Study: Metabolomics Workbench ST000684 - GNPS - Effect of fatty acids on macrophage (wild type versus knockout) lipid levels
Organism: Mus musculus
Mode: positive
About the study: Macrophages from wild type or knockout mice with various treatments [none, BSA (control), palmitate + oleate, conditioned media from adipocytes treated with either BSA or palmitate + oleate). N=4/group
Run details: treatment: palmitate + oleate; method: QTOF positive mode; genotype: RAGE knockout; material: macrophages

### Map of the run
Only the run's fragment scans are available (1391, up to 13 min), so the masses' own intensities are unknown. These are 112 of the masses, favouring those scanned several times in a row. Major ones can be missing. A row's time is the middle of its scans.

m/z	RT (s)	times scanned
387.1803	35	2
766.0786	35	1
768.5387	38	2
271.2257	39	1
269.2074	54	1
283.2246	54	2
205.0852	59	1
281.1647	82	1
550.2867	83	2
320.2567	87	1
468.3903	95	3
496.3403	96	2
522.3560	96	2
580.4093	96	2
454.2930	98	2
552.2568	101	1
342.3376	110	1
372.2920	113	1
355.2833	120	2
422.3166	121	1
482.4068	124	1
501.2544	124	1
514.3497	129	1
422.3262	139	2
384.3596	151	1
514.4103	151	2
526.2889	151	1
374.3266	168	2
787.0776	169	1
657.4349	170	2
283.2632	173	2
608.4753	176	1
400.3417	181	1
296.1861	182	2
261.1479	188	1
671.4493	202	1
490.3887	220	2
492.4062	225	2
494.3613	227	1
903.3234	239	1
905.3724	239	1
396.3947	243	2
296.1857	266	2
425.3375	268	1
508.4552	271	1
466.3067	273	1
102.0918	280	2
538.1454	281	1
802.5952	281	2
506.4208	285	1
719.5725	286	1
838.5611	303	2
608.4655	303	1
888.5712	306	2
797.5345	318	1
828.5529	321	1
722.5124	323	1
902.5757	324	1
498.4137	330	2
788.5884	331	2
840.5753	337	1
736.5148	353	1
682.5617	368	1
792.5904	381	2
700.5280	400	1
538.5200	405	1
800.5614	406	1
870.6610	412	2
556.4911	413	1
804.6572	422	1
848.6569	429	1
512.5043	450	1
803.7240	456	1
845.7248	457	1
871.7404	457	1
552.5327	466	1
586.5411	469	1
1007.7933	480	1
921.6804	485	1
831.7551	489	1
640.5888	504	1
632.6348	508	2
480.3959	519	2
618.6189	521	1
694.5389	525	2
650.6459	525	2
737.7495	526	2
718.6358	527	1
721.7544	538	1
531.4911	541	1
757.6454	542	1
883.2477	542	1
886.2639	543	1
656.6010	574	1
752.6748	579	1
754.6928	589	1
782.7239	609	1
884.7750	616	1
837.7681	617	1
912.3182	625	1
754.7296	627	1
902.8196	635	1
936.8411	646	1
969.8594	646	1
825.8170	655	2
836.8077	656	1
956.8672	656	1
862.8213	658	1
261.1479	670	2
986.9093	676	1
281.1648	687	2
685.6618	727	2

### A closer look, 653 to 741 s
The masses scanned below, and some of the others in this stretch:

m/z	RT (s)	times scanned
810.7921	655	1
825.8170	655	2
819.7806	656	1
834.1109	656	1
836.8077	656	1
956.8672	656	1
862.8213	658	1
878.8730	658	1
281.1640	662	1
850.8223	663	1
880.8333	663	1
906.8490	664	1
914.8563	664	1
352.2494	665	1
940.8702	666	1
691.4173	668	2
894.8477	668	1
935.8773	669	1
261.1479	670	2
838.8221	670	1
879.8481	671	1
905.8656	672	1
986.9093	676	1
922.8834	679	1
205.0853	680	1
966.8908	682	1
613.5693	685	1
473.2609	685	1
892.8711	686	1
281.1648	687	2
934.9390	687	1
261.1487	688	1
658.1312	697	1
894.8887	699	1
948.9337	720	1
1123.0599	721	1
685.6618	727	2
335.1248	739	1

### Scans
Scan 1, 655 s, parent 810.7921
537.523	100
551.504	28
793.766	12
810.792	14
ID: Tentative composition C51H104NO5+.
Peak assignments: 810.792 precursor | 793.766 C51H101O5+ | 537.523 C35H69O3+

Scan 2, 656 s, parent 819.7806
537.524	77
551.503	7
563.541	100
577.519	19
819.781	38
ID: C53H103O5+; most likely C53H102O5 as [M+H]+. No structure assigned. Estimated probability 0.98. Class: Glycerolipids.
Peak assignments: 819.781 precursor | 577.519 C37H69O4+ | 563.541 C37H71O3+ | 551.503 C35H67O4+ | 537.524 C35H69O3+

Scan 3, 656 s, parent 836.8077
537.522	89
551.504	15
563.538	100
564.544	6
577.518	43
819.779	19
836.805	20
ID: Elutes with scan 2, and the two masses fit one molecule, C53H102O5, as [M+H]+ there and [M+NH4]+ here. That would make the ion C53H106NO5+.
Peak assignments: 836.805 precursor | 819.779 C53H103O5+ | 563.538 C37H71O3+ | 551.504 C35H67O4+ | 537.522 C35H69O3+

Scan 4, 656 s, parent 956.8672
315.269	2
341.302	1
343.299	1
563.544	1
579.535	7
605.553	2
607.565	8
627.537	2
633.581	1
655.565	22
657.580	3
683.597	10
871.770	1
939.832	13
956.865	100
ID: Lipid: TG 58:4 (C61H110O6, [M+NH4]+).
Peak assignments: 956.865 precursor | 871.770 C56H103O6+ | 683.597 C45H79O4+ | 657.580 C43H77O4+ | 655.565 C43H75O4+ | 633.581 C41H77O4+ | 627.537 C41H71O4+ | 607.565 C39H75O4+ | 605.553 C39H73O4+ | 579.535 C37H71O4+ | 343.299 C24H39O+ | 315.269 C22H35O+

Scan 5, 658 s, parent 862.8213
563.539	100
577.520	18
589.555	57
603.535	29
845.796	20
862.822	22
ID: Tentative composition C55H108NO5+.
Peak assignments: 862.822 precursor | 845.796 C55H105O5+ | 589.555 C39H73O3+ | 577.520 C37H69O4+ | 563.539 C37H71O3+

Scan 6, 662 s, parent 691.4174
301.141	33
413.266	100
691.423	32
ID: Ion formula C40H60NaO8+; adduct and structure open. Estimated probability 0.91.
Peak assignments: 691.423 precursor | 413.266 C24H38NaO4+ | 301.141 C16H22NaO4+

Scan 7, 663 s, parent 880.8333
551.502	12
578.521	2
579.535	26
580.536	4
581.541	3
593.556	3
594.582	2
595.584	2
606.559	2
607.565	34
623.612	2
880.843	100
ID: [M+NH4]+ of TG 52:0, C55H106O6 (rule-based lipid annotation). Sum composition; the individual chains are not resolved.
Peak assignments: 880.843 precursor | 607.565 C39H75O4+ | 594.582 C38H76NO3+ | 579.535 C37H71O4+ | 551.502 C35H67O4+

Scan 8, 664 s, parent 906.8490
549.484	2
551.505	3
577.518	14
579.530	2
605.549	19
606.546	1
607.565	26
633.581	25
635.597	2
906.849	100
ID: Level 3: TG 54:1 | C57H108O6 | [M+NH4]+.
Peak assignments: 906.849 precursor | 635.597 C41H79O4+ | 633.581 C41H77O4+ | 607.565 C39H75O4+ | 606.546 C38H72NO4+ | 605.549 C39H73O4+ | 577.518 C37H69O4+ | 551.505 C35H67O4+

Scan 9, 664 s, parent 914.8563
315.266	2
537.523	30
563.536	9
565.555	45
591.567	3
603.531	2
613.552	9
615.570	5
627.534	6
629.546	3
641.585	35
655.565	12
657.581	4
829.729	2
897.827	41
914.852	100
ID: Tentative composition C59H112NO5+.
Peak assignments: 914.852 precursor | 897.827 C59H109O5+ | 657.581 C43H77O4+ | 641.585 C43H77O3+ | 615.570 C41H75O3+ | 565.555 C37H73O3+ | 537.523 C35H69O3+

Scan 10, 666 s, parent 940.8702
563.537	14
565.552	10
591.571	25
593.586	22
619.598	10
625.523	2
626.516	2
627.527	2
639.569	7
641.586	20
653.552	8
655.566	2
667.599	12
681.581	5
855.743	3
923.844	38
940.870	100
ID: Tentative composition C61H114NO5+.
Peak assignments: 940.870 precursor | 923.844 C61H111O5+ | 667.599 C45H79O3+ | 655.566 C43H75O4+ | 641.586 C43H77O3+ | 639.569 C43H75O3+ | 593.586 C39H77O3+ | 591.571 C39H75O3+ | 565.552 C37H73O3+ | 563.537 C37H71O3+

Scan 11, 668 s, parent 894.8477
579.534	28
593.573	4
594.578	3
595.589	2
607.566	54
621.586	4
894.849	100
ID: triacylglycerol; TG 53:0; C56H108O6; [M+NH4]+.
Peak assignments: 894.849 precursor | 607.566 C39H75O4+ | 579.534 C37H71O4+

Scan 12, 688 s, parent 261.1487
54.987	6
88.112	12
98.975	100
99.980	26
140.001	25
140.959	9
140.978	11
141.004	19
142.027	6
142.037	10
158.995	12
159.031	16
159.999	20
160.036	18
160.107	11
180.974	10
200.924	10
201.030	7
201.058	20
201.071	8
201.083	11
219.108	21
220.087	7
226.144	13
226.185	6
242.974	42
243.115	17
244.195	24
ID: Fragments with one fitting formula: 88.112 C5H14N+.

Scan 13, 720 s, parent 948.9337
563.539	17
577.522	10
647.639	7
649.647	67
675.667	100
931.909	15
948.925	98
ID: Tentative composition C61H122NO5+.
Peak assignments: 948.925 precursor | 931.909 C61H119O5+ | 675.667 C45H87O3+ | 649.647 C43H85O3+ | 563.539 C37H71O3+

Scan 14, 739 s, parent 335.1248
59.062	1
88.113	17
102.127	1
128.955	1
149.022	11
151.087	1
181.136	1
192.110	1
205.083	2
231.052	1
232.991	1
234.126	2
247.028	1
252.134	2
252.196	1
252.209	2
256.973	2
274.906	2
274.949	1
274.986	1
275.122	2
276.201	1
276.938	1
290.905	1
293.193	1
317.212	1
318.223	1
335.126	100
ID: Fragments with one fitting formula: 151.087 C8H11N2O+, 102.127 C6H16N+.

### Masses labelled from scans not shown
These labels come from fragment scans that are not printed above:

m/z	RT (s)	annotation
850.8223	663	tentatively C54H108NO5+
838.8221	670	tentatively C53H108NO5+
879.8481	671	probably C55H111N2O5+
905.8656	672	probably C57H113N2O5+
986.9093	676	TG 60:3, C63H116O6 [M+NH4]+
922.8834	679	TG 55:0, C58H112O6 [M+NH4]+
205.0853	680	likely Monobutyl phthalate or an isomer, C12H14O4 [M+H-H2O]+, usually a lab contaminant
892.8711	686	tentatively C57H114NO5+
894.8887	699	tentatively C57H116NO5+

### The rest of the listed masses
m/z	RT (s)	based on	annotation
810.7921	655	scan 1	tentatively C51H104NO5+
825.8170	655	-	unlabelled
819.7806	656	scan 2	probably C53H102O5 [M+H]+
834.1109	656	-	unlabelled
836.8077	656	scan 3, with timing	probably [M+NH4]+ of the molecule that gives 819.7806 (C53H102O5)
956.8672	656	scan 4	TG 58:4, C61H110O6 [M+NH4]+
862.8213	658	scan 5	tentatively C55H108NO5+
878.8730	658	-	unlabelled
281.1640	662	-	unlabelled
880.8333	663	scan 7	TG 52:0, C55H106O6 [M+NH4]+
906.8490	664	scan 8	TG 54:1, C57H108O6 [M+NH4]+
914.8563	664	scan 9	tentatively C59H112NO5+
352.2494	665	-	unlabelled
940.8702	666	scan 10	tentatively C61H114NO5+
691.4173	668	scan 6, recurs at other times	C40H60NaO8+ (perhaps background, or a peak's tail)
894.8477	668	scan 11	TG 53:0, C56H108O6 [M+NH4]+
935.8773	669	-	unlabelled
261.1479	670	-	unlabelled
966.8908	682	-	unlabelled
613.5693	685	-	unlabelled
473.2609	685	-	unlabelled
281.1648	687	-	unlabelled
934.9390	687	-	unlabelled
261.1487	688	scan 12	unlabelled
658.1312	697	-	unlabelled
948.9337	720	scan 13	tentatively C61H122NO5+
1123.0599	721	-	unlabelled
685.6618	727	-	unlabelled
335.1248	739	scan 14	unlabelled

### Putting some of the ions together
- At 656 s, 2 masses probably come from one molecule, C53H102O5: 819.7806 [M+H]+ and 836.8077 [M+NH4]+.